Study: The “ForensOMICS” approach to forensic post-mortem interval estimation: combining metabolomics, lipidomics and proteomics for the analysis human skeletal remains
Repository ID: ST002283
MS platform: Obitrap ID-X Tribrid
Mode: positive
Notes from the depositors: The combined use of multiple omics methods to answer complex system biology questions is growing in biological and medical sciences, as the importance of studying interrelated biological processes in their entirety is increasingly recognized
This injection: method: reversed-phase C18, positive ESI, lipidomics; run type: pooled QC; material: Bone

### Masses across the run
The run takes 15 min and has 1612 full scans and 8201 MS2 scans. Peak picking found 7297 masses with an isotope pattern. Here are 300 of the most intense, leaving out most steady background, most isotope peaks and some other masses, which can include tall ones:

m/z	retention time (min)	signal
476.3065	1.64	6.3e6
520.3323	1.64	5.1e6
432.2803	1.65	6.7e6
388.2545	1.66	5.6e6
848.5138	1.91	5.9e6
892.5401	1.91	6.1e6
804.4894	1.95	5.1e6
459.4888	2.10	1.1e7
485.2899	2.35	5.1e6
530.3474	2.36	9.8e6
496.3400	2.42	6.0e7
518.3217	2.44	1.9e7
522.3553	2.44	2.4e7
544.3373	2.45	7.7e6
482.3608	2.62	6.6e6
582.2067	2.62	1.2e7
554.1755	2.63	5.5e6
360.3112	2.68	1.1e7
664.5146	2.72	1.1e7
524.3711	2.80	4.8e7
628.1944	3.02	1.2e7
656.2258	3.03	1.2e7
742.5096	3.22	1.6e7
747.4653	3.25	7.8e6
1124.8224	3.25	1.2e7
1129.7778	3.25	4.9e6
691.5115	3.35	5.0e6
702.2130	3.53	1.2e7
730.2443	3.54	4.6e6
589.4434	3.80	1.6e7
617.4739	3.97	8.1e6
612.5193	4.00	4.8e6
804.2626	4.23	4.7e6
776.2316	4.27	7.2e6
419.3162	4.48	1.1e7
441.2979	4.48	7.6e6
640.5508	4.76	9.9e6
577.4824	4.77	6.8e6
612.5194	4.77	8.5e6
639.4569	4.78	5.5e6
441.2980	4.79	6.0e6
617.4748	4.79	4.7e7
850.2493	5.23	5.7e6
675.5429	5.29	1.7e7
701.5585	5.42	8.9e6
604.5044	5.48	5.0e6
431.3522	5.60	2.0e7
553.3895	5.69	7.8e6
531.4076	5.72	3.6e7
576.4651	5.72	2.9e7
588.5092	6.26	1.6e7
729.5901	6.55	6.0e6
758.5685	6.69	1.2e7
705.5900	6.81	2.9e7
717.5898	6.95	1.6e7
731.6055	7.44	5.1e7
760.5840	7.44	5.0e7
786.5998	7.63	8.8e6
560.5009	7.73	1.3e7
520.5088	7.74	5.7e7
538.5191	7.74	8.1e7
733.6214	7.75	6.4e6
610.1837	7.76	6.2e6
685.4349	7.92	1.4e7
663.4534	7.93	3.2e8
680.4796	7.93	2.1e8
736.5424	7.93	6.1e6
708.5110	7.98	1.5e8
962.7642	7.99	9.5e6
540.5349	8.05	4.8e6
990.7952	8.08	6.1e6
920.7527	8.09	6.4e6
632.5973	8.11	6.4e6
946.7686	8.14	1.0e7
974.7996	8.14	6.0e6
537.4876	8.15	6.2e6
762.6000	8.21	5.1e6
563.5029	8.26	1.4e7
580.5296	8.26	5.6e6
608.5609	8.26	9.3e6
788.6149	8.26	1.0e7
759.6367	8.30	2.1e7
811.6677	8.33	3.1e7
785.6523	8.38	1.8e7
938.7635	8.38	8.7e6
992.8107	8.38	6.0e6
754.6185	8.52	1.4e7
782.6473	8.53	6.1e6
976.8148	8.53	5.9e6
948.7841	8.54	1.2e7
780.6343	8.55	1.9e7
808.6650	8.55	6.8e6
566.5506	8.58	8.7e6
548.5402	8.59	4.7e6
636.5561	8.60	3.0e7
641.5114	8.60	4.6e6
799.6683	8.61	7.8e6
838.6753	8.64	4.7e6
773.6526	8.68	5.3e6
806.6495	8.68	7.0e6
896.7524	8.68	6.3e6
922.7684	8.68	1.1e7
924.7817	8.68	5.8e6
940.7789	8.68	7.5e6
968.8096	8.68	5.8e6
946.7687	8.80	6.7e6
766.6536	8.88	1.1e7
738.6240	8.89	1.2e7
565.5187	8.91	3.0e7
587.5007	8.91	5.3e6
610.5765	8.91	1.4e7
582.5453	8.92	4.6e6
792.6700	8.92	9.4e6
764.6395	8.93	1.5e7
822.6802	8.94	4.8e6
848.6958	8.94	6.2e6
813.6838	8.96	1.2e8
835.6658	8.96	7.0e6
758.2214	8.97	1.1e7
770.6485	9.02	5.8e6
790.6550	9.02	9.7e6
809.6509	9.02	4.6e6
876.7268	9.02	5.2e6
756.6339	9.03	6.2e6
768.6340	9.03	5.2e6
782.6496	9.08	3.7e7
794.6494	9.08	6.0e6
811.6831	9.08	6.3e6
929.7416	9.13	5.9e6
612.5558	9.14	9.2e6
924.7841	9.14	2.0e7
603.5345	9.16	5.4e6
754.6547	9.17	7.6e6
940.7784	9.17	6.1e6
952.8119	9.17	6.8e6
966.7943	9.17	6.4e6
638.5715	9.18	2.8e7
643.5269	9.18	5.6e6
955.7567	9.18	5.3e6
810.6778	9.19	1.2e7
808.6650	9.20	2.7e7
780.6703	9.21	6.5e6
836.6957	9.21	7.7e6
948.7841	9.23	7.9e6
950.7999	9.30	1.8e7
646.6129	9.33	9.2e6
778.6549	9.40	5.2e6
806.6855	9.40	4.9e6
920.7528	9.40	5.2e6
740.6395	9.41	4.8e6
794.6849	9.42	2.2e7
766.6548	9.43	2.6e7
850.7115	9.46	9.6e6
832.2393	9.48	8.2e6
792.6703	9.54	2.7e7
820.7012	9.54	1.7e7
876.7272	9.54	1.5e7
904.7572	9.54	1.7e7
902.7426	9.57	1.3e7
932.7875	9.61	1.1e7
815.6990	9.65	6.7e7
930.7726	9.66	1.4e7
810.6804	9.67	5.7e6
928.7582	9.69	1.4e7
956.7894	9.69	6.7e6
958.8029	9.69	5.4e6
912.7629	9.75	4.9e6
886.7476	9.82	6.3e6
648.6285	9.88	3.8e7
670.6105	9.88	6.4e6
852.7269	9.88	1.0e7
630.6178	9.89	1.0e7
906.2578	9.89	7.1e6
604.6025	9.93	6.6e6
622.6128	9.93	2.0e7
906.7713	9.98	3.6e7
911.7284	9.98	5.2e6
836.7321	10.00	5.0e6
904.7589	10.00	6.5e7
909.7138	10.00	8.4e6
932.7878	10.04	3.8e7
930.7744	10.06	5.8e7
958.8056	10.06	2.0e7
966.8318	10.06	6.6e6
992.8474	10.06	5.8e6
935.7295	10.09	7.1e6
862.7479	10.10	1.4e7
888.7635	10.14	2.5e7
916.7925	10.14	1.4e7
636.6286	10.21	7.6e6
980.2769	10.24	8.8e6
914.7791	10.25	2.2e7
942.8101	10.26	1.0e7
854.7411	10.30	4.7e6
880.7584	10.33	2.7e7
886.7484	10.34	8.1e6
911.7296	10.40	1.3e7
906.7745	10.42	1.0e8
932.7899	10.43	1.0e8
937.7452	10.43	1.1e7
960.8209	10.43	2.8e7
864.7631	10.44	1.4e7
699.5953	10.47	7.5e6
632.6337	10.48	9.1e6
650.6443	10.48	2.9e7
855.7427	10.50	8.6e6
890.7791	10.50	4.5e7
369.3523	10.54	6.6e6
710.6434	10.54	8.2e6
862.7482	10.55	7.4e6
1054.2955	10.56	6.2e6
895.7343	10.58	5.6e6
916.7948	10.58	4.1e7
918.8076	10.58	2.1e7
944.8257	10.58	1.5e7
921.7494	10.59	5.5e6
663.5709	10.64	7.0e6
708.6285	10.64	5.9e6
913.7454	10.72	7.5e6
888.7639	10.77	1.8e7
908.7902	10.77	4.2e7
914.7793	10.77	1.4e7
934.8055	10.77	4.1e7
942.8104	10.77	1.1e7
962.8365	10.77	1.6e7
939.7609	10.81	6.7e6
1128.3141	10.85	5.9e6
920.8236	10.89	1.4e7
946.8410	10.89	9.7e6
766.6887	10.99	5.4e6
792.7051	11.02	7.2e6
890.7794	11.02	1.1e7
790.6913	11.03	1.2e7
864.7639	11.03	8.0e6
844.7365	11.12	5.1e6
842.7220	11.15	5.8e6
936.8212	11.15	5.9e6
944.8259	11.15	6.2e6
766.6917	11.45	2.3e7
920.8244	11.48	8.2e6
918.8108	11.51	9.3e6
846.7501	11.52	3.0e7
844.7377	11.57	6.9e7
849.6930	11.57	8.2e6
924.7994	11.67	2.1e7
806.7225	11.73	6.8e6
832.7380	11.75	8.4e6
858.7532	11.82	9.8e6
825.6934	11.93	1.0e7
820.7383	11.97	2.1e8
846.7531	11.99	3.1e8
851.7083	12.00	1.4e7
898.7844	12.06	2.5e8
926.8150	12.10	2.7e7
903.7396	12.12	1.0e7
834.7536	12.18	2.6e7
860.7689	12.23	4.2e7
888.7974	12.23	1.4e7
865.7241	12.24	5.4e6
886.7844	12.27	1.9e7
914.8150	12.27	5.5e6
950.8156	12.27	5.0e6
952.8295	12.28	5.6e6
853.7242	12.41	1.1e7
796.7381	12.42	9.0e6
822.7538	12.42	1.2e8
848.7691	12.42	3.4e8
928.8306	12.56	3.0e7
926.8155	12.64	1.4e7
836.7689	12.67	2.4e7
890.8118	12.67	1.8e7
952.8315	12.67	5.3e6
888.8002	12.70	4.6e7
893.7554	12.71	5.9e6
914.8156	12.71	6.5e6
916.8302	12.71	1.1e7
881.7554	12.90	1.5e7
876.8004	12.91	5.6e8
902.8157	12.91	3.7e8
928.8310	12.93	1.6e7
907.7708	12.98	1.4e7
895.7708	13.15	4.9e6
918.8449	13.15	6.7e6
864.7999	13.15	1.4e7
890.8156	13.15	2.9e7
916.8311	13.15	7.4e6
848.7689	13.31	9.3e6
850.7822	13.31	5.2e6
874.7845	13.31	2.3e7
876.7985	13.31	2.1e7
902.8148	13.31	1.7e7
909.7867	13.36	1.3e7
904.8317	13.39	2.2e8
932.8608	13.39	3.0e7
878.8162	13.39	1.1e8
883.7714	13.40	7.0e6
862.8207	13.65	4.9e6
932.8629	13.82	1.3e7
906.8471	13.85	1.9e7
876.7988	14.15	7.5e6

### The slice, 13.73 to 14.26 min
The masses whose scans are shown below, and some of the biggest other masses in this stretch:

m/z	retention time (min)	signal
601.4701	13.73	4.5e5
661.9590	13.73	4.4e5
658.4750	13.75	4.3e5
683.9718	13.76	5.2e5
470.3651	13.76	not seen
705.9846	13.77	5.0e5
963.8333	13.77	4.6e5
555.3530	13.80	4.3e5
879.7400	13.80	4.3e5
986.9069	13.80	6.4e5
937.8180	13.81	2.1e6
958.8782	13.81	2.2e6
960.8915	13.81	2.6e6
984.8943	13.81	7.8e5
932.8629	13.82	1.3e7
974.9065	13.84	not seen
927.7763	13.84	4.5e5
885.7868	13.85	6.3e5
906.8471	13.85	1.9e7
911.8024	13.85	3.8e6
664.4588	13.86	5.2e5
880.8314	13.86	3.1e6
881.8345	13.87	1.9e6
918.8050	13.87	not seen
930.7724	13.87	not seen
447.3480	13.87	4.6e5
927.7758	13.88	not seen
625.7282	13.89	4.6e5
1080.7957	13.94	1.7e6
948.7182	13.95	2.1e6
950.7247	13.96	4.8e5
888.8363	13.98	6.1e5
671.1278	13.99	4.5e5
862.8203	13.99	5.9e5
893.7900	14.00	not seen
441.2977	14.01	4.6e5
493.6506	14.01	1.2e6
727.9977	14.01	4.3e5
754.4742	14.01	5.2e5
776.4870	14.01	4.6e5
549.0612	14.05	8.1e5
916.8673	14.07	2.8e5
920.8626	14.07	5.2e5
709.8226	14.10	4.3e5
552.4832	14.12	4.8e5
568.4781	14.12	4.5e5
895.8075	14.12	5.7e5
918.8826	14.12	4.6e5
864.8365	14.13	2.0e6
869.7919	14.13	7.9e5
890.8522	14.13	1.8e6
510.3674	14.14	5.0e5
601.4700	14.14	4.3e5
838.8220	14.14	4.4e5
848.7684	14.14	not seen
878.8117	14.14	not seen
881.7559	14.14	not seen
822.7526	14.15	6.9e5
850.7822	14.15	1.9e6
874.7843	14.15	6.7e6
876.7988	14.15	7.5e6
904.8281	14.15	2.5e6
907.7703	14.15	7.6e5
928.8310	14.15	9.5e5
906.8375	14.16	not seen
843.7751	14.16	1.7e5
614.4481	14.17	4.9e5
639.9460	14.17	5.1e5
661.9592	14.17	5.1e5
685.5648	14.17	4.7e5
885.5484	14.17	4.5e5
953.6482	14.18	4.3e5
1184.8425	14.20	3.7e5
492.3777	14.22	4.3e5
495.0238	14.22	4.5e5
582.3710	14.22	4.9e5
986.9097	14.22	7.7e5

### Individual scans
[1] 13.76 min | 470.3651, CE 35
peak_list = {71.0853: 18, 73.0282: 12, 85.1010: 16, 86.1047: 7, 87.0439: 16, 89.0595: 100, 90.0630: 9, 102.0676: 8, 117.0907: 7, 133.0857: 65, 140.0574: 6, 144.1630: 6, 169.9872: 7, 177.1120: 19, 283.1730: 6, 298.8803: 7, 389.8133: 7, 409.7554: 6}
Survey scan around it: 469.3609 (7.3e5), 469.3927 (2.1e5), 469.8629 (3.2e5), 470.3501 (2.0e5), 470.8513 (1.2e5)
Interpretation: Low-mass fragments fit 117.0907 C6H13O2+, 89.0595 C4H9O2+, 87.0439 C4H7O2+, 85.1010 C6H13+, 73.0282 C3H5O2+, 71.0853 C5H11+. Commonly read as 89.0595 (polyethylene glycol unit), though other structures fit. Formula: undetermined. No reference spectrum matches.

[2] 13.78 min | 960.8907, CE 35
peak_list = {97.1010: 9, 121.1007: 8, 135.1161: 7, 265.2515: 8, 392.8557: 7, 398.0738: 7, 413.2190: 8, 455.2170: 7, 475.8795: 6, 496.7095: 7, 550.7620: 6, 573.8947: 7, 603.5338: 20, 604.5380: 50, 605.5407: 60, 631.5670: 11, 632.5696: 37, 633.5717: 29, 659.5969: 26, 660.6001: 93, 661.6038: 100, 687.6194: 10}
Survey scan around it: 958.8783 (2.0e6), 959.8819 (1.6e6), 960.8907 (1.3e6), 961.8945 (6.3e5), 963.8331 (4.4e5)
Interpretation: Composition C61H118NO6+; not identified further.

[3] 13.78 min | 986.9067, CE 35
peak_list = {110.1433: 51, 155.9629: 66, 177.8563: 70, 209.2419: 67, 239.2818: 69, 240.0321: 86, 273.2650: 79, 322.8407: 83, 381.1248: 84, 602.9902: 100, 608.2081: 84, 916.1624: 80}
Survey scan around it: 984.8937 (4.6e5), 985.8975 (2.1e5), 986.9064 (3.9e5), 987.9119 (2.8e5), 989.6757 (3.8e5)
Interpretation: Ion formula probably C63H120NO6+. A better scan would help confirm this. Some main peaks are unassigned, so the spectrum may be mixed.

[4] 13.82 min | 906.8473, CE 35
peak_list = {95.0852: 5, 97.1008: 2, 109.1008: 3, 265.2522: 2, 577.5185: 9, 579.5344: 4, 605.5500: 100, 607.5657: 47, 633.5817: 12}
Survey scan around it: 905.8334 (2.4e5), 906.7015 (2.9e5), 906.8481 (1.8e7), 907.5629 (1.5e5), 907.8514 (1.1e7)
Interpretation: triacylglycerol; TG 54:1; C57H108O6; [M+NH4]+.
Fragment ions:
m/z 633.5817 C41H77O4+
m/z 607.5657 C39H75O4+
m/z 605.5500 C39H73O4+
m/z 579.5344 C37H71O4+
m/z 577.5185 C37H69O4+
m/z 95.0852 C7H11+

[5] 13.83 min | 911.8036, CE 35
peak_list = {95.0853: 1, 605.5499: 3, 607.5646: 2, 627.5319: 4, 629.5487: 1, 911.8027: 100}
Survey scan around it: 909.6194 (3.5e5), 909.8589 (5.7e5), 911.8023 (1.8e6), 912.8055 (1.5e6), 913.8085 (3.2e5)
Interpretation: Appears at about the same time as scan 4, and the two masses fit one molecule, C57H108O6, as [M+NH4]+ there and [M+Na]+ here. That would make the ion C57H108NaO6+.
Fragment ions:
m/z 911.8027 C57H108NaO6+ precursor
m/z 627.5319 C39H72NaO4+
m/z 605.5499 C39H73O4+
m/z 95.0853 C7H11+

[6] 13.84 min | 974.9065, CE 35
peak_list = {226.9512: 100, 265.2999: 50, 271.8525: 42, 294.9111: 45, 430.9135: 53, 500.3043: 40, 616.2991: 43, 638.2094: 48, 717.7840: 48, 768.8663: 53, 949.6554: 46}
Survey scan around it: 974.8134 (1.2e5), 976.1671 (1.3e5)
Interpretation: Ion formula probably C62H120NO6+. A better scan would help confirm this. Some main peaks are unassigned, so the spectrum may be mixed.

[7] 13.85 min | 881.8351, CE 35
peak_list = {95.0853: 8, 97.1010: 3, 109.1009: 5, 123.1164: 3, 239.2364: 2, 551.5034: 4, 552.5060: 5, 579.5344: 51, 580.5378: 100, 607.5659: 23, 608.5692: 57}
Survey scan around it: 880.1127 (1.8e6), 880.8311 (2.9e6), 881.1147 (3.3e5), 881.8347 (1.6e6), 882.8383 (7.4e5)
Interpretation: Composition C55H110NO6+; not identified further. The selected precursor is its M+1 isotope peak.

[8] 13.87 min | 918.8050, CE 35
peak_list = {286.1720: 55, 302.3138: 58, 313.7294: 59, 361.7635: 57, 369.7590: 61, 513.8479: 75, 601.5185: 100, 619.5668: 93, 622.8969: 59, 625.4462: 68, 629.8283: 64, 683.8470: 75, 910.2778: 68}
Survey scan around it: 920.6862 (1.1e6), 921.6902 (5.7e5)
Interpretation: Ion formula probably C57H106NO7+. The selected precursor is its M+2 isotope peak.

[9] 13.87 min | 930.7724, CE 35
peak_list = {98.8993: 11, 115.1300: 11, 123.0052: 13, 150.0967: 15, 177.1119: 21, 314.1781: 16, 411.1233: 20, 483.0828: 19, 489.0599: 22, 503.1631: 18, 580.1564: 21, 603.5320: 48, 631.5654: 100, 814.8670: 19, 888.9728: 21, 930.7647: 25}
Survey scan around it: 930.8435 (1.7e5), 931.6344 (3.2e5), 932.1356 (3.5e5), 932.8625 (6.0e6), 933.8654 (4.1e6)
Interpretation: Composition C57H104NO8+; not identified further. A better scan would help confirm this.

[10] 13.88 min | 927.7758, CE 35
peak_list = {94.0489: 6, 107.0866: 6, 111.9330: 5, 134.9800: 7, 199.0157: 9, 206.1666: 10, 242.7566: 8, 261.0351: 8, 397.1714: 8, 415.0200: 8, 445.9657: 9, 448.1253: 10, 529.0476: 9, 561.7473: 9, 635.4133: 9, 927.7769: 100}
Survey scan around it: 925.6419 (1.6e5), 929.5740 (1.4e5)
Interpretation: Ion formula probably C57H108KO6+. This ion alone may not settle the call.

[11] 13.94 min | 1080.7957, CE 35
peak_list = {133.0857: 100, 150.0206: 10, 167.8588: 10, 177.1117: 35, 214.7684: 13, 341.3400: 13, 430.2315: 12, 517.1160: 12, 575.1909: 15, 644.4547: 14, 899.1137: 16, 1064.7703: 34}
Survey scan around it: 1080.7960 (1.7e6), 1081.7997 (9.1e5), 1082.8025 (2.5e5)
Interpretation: Tentatively CCCCCCCCCCCCCCCCCCOCCOCCOCCOCCOCCOCCOCCOCCOCCOCCOCCOCCOCCOCCOCCOCCOCCOCCO or a related isomer (C54H110O19, [M+NH4]+). A better scan would help confirm this.
Ranked candidates for C54H110O19 [M+NH4]+:
CCCCCCCCCCCCCCCCCCOCCOCCOCCOCCOCCOCCOCCOCCOCCOCCOCCOCCOCCOCCOCCOCCOCCOCCO 36%
not listed 64%
Fragment ions:
m/z 644.4547 C31H66NO12+
m/z 341.3400 C22H45O2+

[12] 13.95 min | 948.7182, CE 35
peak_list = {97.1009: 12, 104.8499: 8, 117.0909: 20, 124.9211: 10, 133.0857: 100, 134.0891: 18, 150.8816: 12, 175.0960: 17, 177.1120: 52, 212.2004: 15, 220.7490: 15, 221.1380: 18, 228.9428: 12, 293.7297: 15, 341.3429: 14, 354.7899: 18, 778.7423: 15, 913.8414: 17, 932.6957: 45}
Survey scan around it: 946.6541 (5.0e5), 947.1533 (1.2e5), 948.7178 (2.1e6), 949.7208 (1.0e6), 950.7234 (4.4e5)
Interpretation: Tentatively CCCCCCCCCCCCCCCCCCOCCOCCOCCOCCOCCOCCOCCOCCOCCOCCOCCOCCOCCOCCOCCO or a related isomer (C48H98O16, [M+NH4]+).
Ranked candidates for C48H98O16 [M+NH4]+:
CCCCCCCCCCCCCCCCCCOCCOCCOCCOCCOCCOCCOCCOCCOCCOCCOCCOCCOCCOCCOCCO 32%
not listed 68%
Fragment ions:
m/z 221.1380 C10H21O5+
m/z 212.2004 C13H26NO+
m/z 175.0960 C8H15O4+
m/z 117.0909 C6H13O2+
m/z 97.1009 C7H13+

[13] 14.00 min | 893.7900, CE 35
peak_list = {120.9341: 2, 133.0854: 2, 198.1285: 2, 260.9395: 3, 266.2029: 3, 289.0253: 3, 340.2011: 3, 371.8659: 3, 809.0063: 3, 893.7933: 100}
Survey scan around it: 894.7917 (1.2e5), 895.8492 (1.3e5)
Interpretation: Ion formula probably C57H106NaO5+. This ion alone may not settle the call.

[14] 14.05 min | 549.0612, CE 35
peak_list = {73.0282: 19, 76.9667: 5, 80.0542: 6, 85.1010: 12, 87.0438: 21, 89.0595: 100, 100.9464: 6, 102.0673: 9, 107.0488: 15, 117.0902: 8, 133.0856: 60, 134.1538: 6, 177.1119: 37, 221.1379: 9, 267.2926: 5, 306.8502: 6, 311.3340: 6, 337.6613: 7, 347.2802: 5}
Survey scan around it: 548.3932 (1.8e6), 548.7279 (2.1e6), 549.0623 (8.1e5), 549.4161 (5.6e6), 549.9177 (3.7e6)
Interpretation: Low-mass fragments fit 107.0488 C7H7O+, 89.0595 C4H9O2+, 87.0438 C4H7O2+, 85.1010 C6H13+, 73.0282 C3H5O2+. Commonly read as 89.0595 (polyethylene glycol unit), though other structures fit. Formula: undetermined. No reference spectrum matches. The spectrum may be mixed.

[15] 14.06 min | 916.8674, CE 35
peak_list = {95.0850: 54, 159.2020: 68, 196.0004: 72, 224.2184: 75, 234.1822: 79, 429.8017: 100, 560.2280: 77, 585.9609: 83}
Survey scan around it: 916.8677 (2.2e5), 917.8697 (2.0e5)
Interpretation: Ion formula probably C59H114NO5+. A better scan would help confirm this. Some main peaks are unassigned, so the spectrum may be mixed.

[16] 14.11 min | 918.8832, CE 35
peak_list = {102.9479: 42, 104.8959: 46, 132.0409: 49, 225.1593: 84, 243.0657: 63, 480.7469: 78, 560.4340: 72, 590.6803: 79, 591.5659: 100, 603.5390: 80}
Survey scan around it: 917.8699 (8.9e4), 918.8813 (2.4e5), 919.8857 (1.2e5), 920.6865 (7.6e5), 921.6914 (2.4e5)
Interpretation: Ion formula probably C59H116NO5+. A better scan would help confirm this. Some main peaks are unassigned, so the spectrum may be mixed.

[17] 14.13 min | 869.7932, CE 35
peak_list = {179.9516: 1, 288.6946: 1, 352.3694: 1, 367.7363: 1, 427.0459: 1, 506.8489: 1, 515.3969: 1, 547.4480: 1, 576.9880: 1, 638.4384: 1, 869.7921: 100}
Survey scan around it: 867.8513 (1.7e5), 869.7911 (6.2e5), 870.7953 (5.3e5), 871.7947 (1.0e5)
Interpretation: Composition C55H106NaO5+; not identified further. This ion alone may not settle the call.

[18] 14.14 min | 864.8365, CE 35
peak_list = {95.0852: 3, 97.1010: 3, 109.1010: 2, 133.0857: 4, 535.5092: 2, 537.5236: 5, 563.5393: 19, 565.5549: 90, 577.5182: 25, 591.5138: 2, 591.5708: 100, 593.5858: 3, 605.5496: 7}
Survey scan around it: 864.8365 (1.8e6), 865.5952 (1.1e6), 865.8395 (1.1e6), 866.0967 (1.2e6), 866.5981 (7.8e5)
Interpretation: Ion formula probably C55H110NO5+.
Fragment ions:
m/z 591.5708 C39H75O3+
m/z 565.5549 C37H73O3+
m/z 563.5393 C37H71O3+
m/z 537.5236 C35H69O3+

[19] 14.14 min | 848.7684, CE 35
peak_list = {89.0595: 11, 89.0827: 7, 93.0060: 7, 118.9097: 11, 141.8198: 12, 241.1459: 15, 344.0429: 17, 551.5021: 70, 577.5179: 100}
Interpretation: C53H102NO6+; most likely C53H98O6 as [M+NH4]+. No structure assigned. Class: Glycerolipids.
Fragment ions:
m/z 577.5179 C37H69O4+
m/z 551.5021 C35H67O4+
m/z 241.1459 C16H19NO+•

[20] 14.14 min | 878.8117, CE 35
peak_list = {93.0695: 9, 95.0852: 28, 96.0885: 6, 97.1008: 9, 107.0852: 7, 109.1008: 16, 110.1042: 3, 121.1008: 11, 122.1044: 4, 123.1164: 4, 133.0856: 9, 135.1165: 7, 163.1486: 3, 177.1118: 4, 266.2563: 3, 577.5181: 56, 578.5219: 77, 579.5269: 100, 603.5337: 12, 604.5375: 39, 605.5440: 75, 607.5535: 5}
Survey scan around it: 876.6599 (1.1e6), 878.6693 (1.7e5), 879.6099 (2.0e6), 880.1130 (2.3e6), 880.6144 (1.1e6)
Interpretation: Ion formula probably C55H108NO6+. A better scan would help confirm this.

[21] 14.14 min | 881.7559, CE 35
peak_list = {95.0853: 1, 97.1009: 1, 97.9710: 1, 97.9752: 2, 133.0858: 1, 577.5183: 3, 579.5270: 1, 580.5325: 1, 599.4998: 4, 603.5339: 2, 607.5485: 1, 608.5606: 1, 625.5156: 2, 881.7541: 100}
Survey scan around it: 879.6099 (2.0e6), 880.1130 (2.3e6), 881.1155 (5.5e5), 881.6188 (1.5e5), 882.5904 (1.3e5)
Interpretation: C55H102NaO6+; most likely C55H102O6 as [M+Na]+. No structure assigned. Class: Glycerolipids.
Fragment ions:
m/z 881.7541 C55H102NaO6+ precursor
m/z 625.5156 C39H70NaO4+
m/z 603.5339 C39H71O4+
m/z 577.5183 C37H69O4+
m/z 97.1009 C7H13+
m/z 95.0853 C7H11+

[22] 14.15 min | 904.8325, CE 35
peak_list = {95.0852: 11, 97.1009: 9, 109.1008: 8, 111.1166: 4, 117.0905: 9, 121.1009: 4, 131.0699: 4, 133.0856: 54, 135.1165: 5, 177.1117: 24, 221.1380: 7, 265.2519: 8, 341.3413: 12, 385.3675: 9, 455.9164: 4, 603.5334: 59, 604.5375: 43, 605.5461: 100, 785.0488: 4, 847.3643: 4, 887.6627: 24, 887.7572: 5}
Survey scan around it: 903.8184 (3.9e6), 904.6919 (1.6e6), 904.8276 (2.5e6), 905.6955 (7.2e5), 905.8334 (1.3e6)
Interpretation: Lipid: TG 54:2 (C57H106O6, [M+NH4]+).
Fragment ions:
m/z 603.5334 C39H71O4+
m/z 385.3675 C24H49O3+
m/z 341.3413 C22H45O2+
m/z 265.2519 C18H33O+
m/z 135.1165 C10H15+
m/z 131.0699 C6H11O3+
m/z 121.1009 C9H13+
m/z 117.0905 C6H13O2+
m/z 111.1166 C8H15+
m/z 109.1008 C8H13+
m/z 97.1009 C7H13+
m/z 95.0852 C7H11+

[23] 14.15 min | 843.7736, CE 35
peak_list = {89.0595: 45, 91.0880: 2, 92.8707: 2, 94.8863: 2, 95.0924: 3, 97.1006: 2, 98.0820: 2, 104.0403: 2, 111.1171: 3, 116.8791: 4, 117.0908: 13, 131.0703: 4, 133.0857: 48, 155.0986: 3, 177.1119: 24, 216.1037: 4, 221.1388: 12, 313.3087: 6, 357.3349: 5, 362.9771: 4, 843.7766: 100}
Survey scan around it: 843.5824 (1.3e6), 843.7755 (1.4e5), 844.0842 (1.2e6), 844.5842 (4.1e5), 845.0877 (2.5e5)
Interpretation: Ion formula probably C53H104NaO5+. The spectrum may be mixed.
Fragment ions:
m/z 843.7766 C53H104NaO5+ precursor
m/z 357.3349 C22H45O3+
m/z 313.3087 C20H41O2+
m/z 131.0703 C6H11O3+
m/z 117.0908 C6H13O2+
m/z 111.1171 C8H15+
m/z 97.1006 C7H13+

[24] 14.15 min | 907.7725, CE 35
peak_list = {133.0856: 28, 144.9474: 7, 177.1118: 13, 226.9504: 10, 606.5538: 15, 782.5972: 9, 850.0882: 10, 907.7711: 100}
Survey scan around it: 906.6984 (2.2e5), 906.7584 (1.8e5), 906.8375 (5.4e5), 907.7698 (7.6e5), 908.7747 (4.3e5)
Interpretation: C57H104NaO6+; most likely C57H104O6 as [M+Na]+. No structure assigned. Class: Glycerolipids. A better scan would help confirm this.

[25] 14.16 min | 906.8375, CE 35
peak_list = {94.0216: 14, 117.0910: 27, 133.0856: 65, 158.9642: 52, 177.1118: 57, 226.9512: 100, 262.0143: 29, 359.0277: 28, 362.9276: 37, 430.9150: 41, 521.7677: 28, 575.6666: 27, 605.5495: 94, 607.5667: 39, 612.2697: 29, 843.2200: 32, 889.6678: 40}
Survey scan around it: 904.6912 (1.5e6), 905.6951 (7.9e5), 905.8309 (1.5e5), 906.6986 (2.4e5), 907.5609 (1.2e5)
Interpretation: Ion formula probably C57H110NO6+. The selected precursor is its M+2 isotope peak.

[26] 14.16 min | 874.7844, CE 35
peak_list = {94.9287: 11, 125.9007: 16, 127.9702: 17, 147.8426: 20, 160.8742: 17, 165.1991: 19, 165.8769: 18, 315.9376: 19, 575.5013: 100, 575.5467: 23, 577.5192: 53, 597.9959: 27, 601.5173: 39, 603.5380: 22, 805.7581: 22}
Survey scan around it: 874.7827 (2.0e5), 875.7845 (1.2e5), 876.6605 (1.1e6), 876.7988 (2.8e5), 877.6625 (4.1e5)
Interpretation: Level 3: TG 52:3 | C55H100O6 | [M+NH4]+.
Fragment ions:
m/z 601.5173 C39H69O4+
m/z 577.5192 C37H69O4+
m/z 575.5013 C37H67O4+

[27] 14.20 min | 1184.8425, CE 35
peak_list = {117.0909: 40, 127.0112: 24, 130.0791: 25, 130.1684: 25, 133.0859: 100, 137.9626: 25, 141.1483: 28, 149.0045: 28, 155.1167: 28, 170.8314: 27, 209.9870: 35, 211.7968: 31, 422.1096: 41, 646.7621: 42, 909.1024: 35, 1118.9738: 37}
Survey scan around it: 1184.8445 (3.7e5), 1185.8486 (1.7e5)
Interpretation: Low-mass fragments fit 117.0909 C6H13O2+. Formula: undetermined. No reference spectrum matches.

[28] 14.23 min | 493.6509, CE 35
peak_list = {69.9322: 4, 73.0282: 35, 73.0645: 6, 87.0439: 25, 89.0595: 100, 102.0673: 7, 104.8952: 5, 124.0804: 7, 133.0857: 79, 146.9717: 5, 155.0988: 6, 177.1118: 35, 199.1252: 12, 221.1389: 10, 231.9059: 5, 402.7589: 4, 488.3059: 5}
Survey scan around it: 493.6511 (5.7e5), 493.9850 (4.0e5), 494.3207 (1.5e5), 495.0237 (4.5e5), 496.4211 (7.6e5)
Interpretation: Low-mass fragments fit 89.0595 C4H9O2+, 87.0439 C4H7O2+, 73.0645 C4H9O+, 73.0282 C3H5O2+. Commonly read as 89.0595 (polyethylene glycol unit), though other structures fit. Formula: undetermined. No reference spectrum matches.

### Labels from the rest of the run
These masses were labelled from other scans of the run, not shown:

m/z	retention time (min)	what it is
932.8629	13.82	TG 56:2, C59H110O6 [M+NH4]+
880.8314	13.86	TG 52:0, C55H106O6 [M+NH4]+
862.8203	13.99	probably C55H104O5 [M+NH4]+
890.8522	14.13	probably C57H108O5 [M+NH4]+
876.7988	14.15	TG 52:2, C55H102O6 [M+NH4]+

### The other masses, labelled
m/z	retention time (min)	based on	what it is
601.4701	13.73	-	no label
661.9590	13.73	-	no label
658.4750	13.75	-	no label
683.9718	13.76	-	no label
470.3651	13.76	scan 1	no label
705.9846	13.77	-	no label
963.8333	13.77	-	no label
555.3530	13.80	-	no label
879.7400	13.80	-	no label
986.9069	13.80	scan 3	tentatively C63H120NO6+ (the spectrum may be mixed)
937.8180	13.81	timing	probably [M+Na]+ of the molecule that gives 932.8629 (TG 56:2)
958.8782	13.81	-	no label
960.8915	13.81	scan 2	probably C61H118NO6+
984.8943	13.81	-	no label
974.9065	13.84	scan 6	tentatively C62H120NO6+ (the spectrum may be mixed) (not in the survey scan, so doubtful)
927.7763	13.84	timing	probably [M+K]+ of the molecule that gives 906.8471 (TG 54:1)
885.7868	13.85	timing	probably [M+Na]+ of the molecule that gives 880.8314 (TG 52:0)
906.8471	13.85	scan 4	TG 54:1, C57H108O6 [M+NH4]+
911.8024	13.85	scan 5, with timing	probably [M+Na]+ of the molecule that gives 906.8471 (TG 54:1)
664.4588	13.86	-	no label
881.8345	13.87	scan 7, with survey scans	probably an isotope peak of 880.8314
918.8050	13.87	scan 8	perhaps an isotope peak of C57H106NO7+ (not in the survey scan, so doubtful)
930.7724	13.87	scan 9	probably C57H104NO8+ (not in the survey scan, so doubtful)
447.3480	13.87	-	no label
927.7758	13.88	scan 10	tentatively C57H108KO6+ (not in the survey scan, so doubtful)
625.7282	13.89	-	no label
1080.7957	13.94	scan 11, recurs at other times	tentatively CCCCCCCCCCCCCCCCCCOCCOCCOCCOCCOCCOCCOCCOCCOCCOCCOCCOCCOCCOCCOCCOCCOCCOCCO or an isomer, C54H110O19 [M+NH4]+, usually a lab contaminant (perhaps background, or a peak's tail)
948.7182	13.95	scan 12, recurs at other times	tentatively CCCCCCCCCCCCCCCCCCOCCOCCOCCOCCOCCOCCOCCOCCOCCOCCOCCOCCOCCOCCOCCO or an isomer, C48H98O16 [M+NH4]+, usually a lab contaminant (perhaps background, or a peak's tail)
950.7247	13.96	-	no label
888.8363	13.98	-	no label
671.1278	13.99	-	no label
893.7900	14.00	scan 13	tentatively C57H106NaO5+ (not in the survey scan, so doubtful)
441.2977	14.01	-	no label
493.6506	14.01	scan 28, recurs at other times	no label (perhaps background, or a peak's tail)
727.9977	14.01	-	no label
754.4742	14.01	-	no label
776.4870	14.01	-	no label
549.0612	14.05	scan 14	no label
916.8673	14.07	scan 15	tentatively C59H114NO5+ (the spectrum may be mixed)
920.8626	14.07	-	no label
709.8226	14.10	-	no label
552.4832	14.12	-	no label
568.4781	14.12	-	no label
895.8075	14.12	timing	probably [M+Na]+ of the molecule that gives 890.8522 (C57H108O5)
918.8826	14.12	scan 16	tentatively C59H116NO5+ (the spectrum may be mixed)
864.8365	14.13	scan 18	tentatively C55H110NO5+
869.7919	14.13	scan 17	probably C55H106NaO5+
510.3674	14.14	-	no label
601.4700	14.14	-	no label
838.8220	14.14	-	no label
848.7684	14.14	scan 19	probably C53H98O6 [M+NH4]+ (not in the survey scan, so doubtful)
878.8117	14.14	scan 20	tentatively C55H108NO6+ (not in the survey scan, so doubtful)
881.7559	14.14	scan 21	probably C55H102O6 [M+Na]+ (not in the survey scan, so doubtful)
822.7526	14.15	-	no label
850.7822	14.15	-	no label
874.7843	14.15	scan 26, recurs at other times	TG 52:3, C55H100O6 [M+NH4]+ (perhaps background, or a peak's tail)
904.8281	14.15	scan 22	TG 54:2, C57H106O6 [M+NH4]+
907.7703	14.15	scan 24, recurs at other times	probably C57H104O6 [M+Na]+ (perhaps background, or a peak's tail)
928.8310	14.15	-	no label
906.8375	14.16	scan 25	perhaps an isotope peak of C57H110NO6+ (not in the survey scan, so doubtful)
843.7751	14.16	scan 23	tentatively C53H104NaO5+ (the spectrum may be mixed)
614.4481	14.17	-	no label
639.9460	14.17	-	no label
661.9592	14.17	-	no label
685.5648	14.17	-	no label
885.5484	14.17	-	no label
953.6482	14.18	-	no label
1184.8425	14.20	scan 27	no label
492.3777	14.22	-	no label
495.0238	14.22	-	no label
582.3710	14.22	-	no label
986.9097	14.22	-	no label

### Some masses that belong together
- At 13.82 min, 2 masses probably come from one molecule, TG 56:2 (C59H110O6): 932.8629 [M+NH4]+ and 937.8180 [M+Na]+.
- At 13.85 min, 3 masses probably come from one molecule, TG 54:1 (C57H108O6): 906.8471 [M+NH4]+, 911.8024 [M+Na]+ and 927.7763 [M+K]+.
- At 13.86 min, 2 masses probably come from one molecule, TG 52:0 (C55H106O6): 880.8314 [M+NH4]+ and 885.7868 [M+Na]+.
- At 14.13 min, 2 masses probably come from one molecule, C57H108O5: 890.8522 [M+NH4]+ and 895.8075 [M+Na]+.